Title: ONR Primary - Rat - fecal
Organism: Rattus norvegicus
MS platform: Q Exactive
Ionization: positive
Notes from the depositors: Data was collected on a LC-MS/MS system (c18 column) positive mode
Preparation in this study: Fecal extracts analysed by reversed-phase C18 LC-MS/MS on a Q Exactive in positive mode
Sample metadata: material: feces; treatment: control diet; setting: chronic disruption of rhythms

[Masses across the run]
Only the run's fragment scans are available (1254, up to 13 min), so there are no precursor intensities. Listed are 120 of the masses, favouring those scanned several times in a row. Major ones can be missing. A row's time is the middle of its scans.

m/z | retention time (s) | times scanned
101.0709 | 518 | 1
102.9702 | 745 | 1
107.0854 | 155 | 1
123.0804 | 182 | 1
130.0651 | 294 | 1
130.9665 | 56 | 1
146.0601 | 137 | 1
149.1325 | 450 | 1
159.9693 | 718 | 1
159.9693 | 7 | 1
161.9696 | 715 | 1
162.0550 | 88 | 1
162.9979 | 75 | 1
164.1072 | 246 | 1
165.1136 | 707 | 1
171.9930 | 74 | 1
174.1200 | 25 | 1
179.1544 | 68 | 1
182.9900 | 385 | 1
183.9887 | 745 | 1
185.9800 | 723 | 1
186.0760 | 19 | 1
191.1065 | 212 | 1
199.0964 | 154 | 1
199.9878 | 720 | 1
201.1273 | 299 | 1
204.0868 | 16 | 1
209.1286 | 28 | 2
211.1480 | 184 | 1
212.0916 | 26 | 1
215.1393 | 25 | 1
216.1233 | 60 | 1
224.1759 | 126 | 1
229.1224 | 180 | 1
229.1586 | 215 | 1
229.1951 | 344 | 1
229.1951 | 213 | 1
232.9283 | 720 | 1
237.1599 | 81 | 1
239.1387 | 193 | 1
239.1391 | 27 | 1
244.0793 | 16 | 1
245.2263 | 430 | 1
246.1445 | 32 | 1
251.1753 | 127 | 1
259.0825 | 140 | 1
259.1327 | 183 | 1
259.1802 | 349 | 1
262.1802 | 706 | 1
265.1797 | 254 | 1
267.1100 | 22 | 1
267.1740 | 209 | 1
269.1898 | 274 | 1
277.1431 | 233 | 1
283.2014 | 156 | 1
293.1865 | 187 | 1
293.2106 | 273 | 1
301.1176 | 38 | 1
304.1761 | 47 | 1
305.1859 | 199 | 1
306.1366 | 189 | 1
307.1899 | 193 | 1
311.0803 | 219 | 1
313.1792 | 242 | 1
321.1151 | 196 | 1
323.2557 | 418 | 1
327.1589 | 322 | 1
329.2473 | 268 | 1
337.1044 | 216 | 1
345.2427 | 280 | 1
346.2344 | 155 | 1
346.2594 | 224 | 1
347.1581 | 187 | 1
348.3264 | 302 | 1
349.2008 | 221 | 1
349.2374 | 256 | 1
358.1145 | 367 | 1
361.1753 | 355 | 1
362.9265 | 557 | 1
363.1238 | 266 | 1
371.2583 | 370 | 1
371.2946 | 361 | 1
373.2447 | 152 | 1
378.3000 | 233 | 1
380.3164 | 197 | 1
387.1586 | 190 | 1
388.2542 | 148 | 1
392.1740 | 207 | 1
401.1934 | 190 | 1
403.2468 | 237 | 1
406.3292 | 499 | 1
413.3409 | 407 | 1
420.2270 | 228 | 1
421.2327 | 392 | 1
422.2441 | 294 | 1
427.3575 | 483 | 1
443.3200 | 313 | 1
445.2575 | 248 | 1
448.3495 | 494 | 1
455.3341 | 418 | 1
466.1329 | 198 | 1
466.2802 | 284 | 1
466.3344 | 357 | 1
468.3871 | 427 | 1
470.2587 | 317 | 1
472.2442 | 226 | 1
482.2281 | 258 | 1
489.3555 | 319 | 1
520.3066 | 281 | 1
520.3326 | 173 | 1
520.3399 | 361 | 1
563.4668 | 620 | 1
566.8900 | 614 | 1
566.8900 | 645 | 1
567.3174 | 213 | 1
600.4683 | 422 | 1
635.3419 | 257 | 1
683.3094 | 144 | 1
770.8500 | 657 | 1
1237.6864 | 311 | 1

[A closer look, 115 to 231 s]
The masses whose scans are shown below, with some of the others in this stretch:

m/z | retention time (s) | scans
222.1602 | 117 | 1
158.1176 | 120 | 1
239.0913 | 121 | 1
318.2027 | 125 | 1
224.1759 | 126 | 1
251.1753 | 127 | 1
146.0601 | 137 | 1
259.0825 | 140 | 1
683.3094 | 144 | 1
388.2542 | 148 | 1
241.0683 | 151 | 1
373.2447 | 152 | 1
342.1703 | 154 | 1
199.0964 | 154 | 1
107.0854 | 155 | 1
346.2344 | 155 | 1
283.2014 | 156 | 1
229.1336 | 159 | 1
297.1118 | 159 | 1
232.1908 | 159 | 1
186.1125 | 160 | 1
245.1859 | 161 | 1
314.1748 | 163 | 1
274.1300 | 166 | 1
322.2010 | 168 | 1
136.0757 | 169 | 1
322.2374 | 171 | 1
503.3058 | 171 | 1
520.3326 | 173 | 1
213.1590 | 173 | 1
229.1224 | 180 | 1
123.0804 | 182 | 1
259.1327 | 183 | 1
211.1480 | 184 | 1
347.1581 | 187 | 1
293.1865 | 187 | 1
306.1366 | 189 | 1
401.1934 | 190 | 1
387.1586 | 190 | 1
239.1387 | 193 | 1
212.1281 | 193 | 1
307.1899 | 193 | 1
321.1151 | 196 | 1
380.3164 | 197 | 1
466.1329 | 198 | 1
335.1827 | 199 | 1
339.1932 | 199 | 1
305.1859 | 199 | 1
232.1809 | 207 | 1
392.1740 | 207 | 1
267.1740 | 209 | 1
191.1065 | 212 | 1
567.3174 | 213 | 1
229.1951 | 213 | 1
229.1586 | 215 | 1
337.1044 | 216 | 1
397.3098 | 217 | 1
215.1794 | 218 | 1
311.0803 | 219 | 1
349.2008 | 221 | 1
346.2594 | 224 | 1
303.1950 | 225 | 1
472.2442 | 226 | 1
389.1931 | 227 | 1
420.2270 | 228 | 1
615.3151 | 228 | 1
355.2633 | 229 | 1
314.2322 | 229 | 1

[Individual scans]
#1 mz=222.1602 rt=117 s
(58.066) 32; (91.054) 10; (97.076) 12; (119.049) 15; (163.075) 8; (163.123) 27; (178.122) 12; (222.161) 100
Best ion formula, uncertain: C12H20N3O+.
Peaks: 222.161 = C12H20N3O+ precursor | 178.122 = C11H16NO+ (CH4N2 lost) | 163.123 = C10H15N2+ (C2H5NO lost) | 119.049 = C8H7O+ | 97.076 = C5H9N2+ | 91.054 = C7H7+ | 58.066 = C3H8N+

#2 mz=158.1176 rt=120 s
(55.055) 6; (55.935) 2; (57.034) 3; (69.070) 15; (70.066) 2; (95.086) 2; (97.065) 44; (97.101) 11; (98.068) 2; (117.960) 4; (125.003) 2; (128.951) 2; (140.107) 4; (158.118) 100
Ion formula C8H16NO2+; adduct and structure open.
Peaks: 158.118 = C8H16NO2+ precursor | 140.107 = C8H14NO+ (H2O lost) | 97.101 = C7H13+ (CH3NO2 lost) | 97.065 = C6H9O+ (C2H7NO lost) | 95.086 = C7H11+ (CH5NO2 lost) | 70.066 = C4H8N+ (C4H8O2 lost) | 69.070 = C5H9+ (C3H7NO2 lost) | 57.034 = C3H5O+ | 55.055 = C4H7+

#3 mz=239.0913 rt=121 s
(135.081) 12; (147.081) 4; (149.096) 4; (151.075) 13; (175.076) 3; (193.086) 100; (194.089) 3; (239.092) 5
C12H15O5+; most likely C12H14O5 as [M+H]+. No structure assigned.
Peaks: 239.092 = C12H15O5+ precursor | 193.086 = C11H13O3+ (CH2O2 lost) | 151.075 = C9H11O2+ (C3H4O3 lost) | 147.081 = C10H11O+ (C2H4O4 lost) | 135.081 = C9H11O+

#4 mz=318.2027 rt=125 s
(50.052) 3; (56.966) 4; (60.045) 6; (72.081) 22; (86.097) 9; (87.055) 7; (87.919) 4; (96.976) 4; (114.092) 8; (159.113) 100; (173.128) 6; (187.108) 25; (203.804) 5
C14H28N3O5+; most likely C14H27N3O5 as [M+H]+. No structure assigned. Class: Carboxylic acids and derivatives.
Peaks: 187.108 = C8H15N2O3+ | 173.128 = C8H17N2O2+ | 159.113 = C7H15N2O2+ | 114.092 = C6H12NO+ | 87.055 = C3H7N2O+ | 86.097 = C5H12N+ | 72.081 = C4H10N+ | 60.045 = C2H6NO+
Possible structures for C14H27N3O5 [M+H]+ (probability): Ser-Val-Leu, CC(C)CC(NC(=O)C(NC(=O)C(N)CO)C(C)C)C(=O)O, p=15% | Ser-Val-Ile, CCC(C)C(NC(=O)C(NC(=O)C(N)CO)C(C)C)C(=O)O, p=12% | none of these, p=73%

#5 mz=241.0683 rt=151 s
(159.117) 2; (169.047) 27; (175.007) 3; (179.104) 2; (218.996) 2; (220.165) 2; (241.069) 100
C9H14NaO6+; most likely C9H14O6 as [M+Na]+. No structure assigned.
Peaks: 241.069 = C9H14NaO6+ precursor | 169.047 = C6H10NaO4+ (C3H4O2 lost)

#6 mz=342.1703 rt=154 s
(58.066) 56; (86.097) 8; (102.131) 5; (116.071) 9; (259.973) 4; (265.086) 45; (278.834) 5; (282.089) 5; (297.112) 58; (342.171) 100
Ion formula C20H24NO4+; adduct and structure open. Class: Aporphines.
Peaks: 342.171 = C20H24NO4+ precursor | 297.112 = C18H17O4+ (C2H7N lost) | 265.086 = C17H13O3+ | 116.071 = C5H10NO2+ | 86.097 = C5H12N+ | 58.066 = C3H8N+

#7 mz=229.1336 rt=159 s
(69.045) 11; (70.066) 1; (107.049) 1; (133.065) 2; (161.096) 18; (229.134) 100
C14H17N2O+; most likely C14H16N2O as [M+H]+. No structure assigned.
Peaks: 229.134 = C14H17N2O+ precursor | 161.096 = C11H13O+ (C3H4N2 lost) | 133.065 = C9H9O+ (C5H8N2 lost) | 107.049 = C7H7O+ | 69.045 = C3H5N2+

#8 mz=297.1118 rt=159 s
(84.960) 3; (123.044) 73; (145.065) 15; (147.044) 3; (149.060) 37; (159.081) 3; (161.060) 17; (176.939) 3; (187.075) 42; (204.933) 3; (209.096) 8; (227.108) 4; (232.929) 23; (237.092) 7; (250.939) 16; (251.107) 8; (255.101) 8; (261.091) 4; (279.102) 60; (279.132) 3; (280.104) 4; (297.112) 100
Ion formula C18H17O4+; adduct and structure open.
Peaks: 297.112 = C18H17O4+ precursor | 279.102 = C18H15O3+ (H2O lost) | 261.091 = C18H13O2+ (2 H2O lost) | 255.101 = C16H15O3+ (C2H2O lost) | 251.107 = C17H15O2+ (CH2O2 lost) | 237.092 = C16H13O2+ (C2H4O2 lost) | 209.096 = C15H13O+ (C3H4O3 lost) | 187.075 = C12H11O2+ | 161.060 = C10H9O2+ | 159.081 = C11H11O+ | 149.060 = C9H9O2+ | 145.065 = C10H9O+ | 123.044 = C7H7O2+

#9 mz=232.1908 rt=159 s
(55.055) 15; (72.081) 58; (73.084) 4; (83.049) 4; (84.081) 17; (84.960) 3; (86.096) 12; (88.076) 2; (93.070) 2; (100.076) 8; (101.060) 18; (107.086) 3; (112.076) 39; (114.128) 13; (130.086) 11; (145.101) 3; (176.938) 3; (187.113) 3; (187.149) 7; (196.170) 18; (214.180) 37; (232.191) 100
C12H26NO3+; most likely C12H25NO3 as [M+H]+. No structure assigned.
Peaks: 232.191 = C12H26NO3+ precursor | 214.180 = C12H24NO2+ (H2O lost) | 196.170 = C12H22NO+ (2 H2O lost) | 130.086 = C6H12NO2+ | 114.128 = C7H16N+ | 112.076 = C6H10NO+ | 107.086 = C8H11+ | 101.060 = C5H9O2+ | 100.076 = C5H10NO+ | 88.076 = C4H10NO+ | 86.096 = C5H12N+ | 84.081 = C5H10N+ | 83.049 = C5H7O+ | 72.081 = C4H10N+ | 55.055 = C4H7+

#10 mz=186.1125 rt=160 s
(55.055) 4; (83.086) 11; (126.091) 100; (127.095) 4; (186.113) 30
Ion formula C9H16NO3+; adduct and structure open.
Peaks: 186.113 = C9H16NO3+ precursor | 126.091 = C7H12NO+ (C2H4O2 lost) | 83.086 = C6H11+

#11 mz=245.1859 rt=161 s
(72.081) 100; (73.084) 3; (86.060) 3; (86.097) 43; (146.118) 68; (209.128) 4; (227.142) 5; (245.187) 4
C12H25N2O3+; most likely C12H24N2O3 as [M+H]+. No structure assigned.
Peaks: 245.187 = C12H25N2O3+ precursor | 146.118 = C7H16NO2+ (C5H9NO lost) | 86.097 = C5H12N+ | 72.081 = C4H10N+

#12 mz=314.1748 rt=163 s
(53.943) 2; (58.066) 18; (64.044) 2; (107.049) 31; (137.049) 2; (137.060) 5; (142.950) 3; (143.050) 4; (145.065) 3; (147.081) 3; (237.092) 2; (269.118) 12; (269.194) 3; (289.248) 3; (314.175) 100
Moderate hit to Lotusine, COc1cc2c(cc1O)CC[N+](C)(C)C2Cc1ccc(O)cc1; C19H24NO3 as [M]+. The formula is firmer than the structure. Alternative with the same formula: Magnocurarine (COc1cc2c(cc1O)C(Cc1ccc(O)cc1)[N+](C)(C)CC2).
Peaks: 314.175 = C19H24NO3+ precursor | 269.118 = C17H17O3+ (C2H7N lost) | 237.092 = C16H13O2+ | 147.081 = C10H11O+ | 145.065 = C10H9O+ | 143.050 = C10H7O+ | 137.060 = C8H9O2+ | 107.049 = C7H7O+ | 58.066 = C3H8N+

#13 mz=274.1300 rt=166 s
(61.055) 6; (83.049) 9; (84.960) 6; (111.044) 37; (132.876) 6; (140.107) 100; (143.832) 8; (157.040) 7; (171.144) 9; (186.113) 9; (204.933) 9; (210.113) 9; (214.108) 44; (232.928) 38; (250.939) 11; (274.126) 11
Ion formula C12H20NO6+; adduct and structure open.
Peaks: 274.126 = C12H20NO6+ precursor | 214.108 = C10H16NO4+ (C2H4O2 lost) | 210.113 = C11H16NO3+ (CH2O2 + H2O lost) | 186.113 = C9H16NO3+ (C3H4O3 lost) | 140.107 = C8H14NO+ | 111.044 = C6H7O2+ | 83.049 = C5H7O+

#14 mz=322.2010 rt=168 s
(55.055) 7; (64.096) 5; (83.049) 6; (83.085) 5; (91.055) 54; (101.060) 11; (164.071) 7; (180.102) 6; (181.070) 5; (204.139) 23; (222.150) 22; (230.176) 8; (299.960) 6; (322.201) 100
Ion formula C18H28NO4+; adduct and structure open.
Peaks: 322.201 = C18H28NO4+ precursor | 230.176 = C12H24NO3+ (C6H4O lost) | 222.150 = C13H20NO2+ | 204.139 = C13H18NO+ | 180.102 = C10H14NO2+ | 164.071 = C9H10NO2+ | 101.060 = C5H9O2+ | 91.055 = C7H7+ | 83.085 = C6H11+ | 83.049 = C5H7O+ | 55.055 = C4H7+

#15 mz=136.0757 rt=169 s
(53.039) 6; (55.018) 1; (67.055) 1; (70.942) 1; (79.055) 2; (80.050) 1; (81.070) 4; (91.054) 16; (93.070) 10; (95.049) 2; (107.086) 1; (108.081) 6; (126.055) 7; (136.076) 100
Ion formula C8H10NO+; adduct and structure open.
Peaks: 136.076 = C8H10NO+ precursor | 108.081 = C7H10N+ (CO lost) | 95.049 = C6H7O+ (C2H3N lost) | 93.070 = C7H9+ (HNCO lost) | 91.054 = C7H7+ (CH3NO lost) | 81.070 = C6H9+ (C2HNO lost) | 80.050 = C5H6N+ (C3H4O lost) | 79.055 = C6H7+ (C2H3NO lost) | 67.055 = C5H7+ (C3H3NO lost) | 55.018 = C3H3O+ (C5H7N lost) | 53.039 = C4H5+ (C4H5NO lost)

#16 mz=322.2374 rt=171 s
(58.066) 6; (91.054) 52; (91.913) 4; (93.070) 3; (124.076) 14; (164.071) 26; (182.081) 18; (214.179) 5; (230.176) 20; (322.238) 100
C19H32NO3+; most likely C19H32NO3 as [M]+. No structure assigned.
Peaks: 322.238 = C19H32NO3+ precursor | 230.176 = C12H24NO3+ (C7H8 lost) | 214.179 = C12H24NO2+ | 182.081 = C9H12NO3+ | 164.071 = C9H10NO2+ | 124.076 = C7H10NO+ | 93.070 = C7H9+ | 91.054 = C7H7+ | 58.066 = C3H8N+
Possible structures for C19H32NO3 [M]+ (probability): C[N+](C)(CCCCCCCCC(O)C(=O)O)Cc1ccccc1 (in silico), p=20% | none of these, p=80%

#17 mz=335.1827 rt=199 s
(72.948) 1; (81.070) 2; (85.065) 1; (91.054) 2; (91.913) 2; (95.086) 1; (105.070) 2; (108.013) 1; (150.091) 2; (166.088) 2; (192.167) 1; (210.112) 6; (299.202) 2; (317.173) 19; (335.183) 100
Ion formula C17H28NaO5+; adduct and structure open.
Peaks: 335.183 = C17H28NaO5+ precursor | 317.173 = C17H26NaO4+ (H2O lost) | 105.070 = C8H9+ | 95.086 = C7H11+ | 91.054 = C7H7+ | 85.065 = C5H9O+ | 81.070 = C6H9+

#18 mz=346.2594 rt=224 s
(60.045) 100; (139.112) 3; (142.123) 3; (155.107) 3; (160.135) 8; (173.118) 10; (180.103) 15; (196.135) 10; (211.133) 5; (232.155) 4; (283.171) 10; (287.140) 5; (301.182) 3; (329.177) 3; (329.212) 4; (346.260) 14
Best ion formula, uncertain: C18H36NO5+. This scan alone may not settle the call.
Peaks: 346.260 = C18H36NO5+ precursor | 232.155 = C11H22NO4+ | 180.103 = C10H14NO2+ | 173.118 = C9H17O3+ | 60.045 = C2H6NO+

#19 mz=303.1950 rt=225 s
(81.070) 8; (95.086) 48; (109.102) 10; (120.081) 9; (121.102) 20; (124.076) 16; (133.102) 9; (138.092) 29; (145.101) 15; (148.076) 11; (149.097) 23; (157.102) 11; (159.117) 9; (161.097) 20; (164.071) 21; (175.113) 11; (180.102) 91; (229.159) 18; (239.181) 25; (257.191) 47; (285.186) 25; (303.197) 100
Ion formula C19H27O3+; adduct and structure open. This scan alone may not settle the call.
Peaks: 303.197 = C19H27O3+ precursor | 285.186 = C19H25O2+ (H2O lost) | 257.191 = C18H25O+ (CH2O2 lost) | 229.159 = C16H21O+ (C3H6O2 lost) | 175.113 = C12H15O+ | 161.097 = C11H13O+ | 159.117 = C12H15+ | 157.102 = C12H13+ | 149.097 = C10H13O+ | 145.101 = C11H13+ | 133.102 = C10H13+ | 121.102 = C9H13+ | 109.102 = C8H13+ | 95.086 = C7H11+ | 81.070 = C6H9+

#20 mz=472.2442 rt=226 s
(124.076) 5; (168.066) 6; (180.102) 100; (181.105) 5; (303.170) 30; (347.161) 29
Ion formula C25H34N3O6+; adduct and structure open. This scan alone may not settle the call.
Peaks: 347.161 = C18H23N2O5+ | 303.170 = C17H23N2O3+ | 180.102 = C10H14NO2+ | 168.066 = C8H10NO3+ | 124.076 = C7H10NO+

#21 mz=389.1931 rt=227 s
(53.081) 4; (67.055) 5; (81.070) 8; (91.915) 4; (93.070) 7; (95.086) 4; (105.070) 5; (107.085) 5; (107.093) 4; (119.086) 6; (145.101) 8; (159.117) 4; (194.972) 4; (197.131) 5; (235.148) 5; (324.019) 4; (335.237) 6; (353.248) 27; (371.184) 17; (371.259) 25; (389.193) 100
C20H30NaO6+; most likely C20H30O6 as [M+Na]+. No structure assigned.
Peaks: 389.193 = C20H30NaO6+ precursor | 371.184 = C20H28NaO5+ (H2O lost) | 235.148 = C18H19+ | 159.117 = C12H15+ | 145.101 = C11H13+ | 119.086 = C9H11+ | 107.085 = C8H11+ | 105.070 = C8H9+ | 95.086 = C7H11+ | 93.070 = C7H9+ | 81.070 = C6H9+ | 67.055 = C5H7+

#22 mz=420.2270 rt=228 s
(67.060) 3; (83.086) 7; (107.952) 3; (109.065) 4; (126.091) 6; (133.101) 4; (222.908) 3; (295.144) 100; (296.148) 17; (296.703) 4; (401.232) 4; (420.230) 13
Best ion formula, uncertain: C25H30N3O3+.
Peaks: 420.230 = C25H30N3O3+ precursor | 295.144 = C18H19N2O2+ | 133.101 = C10H13+ | 126.091 = C7H12NO+ | 109.065 = C7H9O+ | 83.086 = C6H11+

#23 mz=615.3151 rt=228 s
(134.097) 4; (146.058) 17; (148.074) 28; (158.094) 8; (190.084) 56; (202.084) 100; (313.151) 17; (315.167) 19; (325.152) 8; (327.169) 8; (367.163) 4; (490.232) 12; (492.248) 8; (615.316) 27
Tentatively Urobilinogen, CCC1=C(C)C(Cc2[nH]c(Cc3[nH]c(CC4NC(=O)C(C)=C4CC)c(C)c3CCC(=O)O)c(CCC(=O)O)c2C)NC1=O (C33H44N4O6, [M+Na]+). Class: Tetrapyrroles and derivatives.
Peaks: 615.316 = C33H44N4NaO6+ precursor | 492.248 = C26H35N3NaO5+ | 490.232 = C26H33N3NaO5+ | 327.169 = C17H24N2NaO3+ | 313.151 = C13H21N4O5+ | 202.084 = C10H13NNaO2+ | 190.084 = C9H13NNaO2+ | 158.094 = C9H13NNa+ | 148.074 = C7H11NNaO+ | 146.058 = C7H9NNaO+ | 134.097 = C9H12N+
Possible structures for C33H44N4O6 [M+Na]+ (probability): Urobilinogen, CCC1=C(C)C(Cc2[nH]c(Cc3[nH]c(CC4NC(=O)C(C)=C4CC)c(C)c3CCC(=O)O)c(CCC(=O)O)c2C)NC1=O, p=68% | CCC1=C(C)C(Cc2[nH]c(Cc3[nH]c(CC4NC(=O)C(CC)=C4C)c(C)c3CCC(=O)O)c(CCC(=O)O)c2C)NC1=O, p=8% | none of these, p=24%

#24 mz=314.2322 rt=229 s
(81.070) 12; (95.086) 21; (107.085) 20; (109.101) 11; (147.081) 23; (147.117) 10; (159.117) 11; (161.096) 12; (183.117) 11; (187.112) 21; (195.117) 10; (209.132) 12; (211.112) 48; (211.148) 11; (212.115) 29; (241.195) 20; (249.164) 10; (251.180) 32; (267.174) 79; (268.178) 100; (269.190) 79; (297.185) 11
Ion formula C17H32NO4+; adduct and structure open. This scan alone may not settle the call. Much of the strong signal is not assigned to this ion.

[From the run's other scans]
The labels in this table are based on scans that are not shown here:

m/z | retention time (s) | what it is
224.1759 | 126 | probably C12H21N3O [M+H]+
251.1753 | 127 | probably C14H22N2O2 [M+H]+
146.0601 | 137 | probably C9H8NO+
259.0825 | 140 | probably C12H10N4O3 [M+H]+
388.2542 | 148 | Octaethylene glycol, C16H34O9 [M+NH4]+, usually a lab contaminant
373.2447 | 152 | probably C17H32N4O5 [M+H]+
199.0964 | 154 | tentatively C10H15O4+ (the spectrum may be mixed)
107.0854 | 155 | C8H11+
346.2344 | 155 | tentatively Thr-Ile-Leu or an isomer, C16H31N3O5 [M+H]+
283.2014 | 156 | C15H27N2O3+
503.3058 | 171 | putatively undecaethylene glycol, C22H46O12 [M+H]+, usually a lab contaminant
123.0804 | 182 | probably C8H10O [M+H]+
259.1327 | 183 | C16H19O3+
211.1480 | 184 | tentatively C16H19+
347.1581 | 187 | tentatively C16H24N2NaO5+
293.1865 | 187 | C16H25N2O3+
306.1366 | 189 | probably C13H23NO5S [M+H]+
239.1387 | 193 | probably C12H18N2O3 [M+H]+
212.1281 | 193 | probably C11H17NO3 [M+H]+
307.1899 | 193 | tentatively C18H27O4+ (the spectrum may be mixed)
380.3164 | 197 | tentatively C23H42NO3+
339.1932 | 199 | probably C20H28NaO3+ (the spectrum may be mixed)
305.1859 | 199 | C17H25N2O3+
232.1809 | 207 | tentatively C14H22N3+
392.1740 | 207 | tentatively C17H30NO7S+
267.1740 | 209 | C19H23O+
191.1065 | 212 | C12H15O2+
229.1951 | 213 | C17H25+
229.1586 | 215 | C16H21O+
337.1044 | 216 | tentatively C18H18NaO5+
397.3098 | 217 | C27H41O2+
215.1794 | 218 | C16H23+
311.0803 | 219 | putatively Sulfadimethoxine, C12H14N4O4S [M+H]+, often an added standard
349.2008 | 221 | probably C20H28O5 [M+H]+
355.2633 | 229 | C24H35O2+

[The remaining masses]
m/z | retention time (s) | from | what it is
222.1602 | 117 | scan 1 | tentatively C12H20N3O+
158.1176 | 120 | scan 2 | C8H16NO2+
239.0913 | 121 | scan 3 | probably C12H14O5 [M+H]+
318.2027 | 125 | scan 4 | probably C14H27N3O5 [M+H]+
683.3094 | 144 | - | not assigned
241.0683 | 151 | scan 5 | probably C9H14O6 [M+Na]+
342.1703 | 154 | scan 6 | C20H24NO4+
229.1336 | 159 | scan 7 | probably C14H16N2O [M+H]+
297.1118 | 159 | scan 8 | C18H17O4+
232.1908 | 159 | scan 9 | probably C12H25NO3 [M+H]+
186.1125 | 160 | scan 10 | C9H16NO3+
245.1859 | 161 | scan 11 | probably C12H24N2O3 [M+H]+
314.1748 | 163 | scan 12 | tentatively Lotusine or an isomer, C19H24NO3 [M]+
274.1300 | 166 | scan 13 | C12H20NO6+
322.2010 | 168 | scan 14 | C18H28NO4+
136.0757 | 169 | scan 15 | C8H10NO+
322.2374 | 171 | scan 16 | probably C19H32NO3 [M]+
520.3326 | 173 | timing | probably [M+NH4]+ of the molecule that gives 503.3058 (putatively undecaethylene glycol), usually a lab contaminant
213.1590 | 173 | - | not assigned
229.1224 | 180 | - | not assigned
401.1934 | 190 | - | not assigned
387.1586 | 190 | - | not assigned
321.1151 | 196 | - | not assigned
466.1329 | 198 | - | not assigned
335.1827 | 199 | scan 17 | C17H28NaO5+
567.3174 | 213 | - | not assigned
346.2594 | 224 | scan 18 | tentatively C18H36NO5+
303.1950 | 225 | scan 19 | probably C19H27O3+
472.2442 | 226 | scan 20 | probably C25H34N3O6+
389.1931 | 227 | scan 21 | probably C20H30O6 [M+Na]+
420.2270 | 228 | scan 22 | tentatively C25H30N3O3+
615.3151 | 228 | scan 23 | tentatively Urobilinogen, C33H44N4O6 [M+Na]+
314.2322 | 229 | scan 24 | probably C17H32NO4+ (the spectrum may be mixed)

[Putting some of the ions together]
- At 171 s, 2 masses probably come from one molecule, putatively undecaethylene glycol (C22H46O12), usually a lab contaminant: 503.3058 [M+H]+ and 520.3326 [M+NH4]+.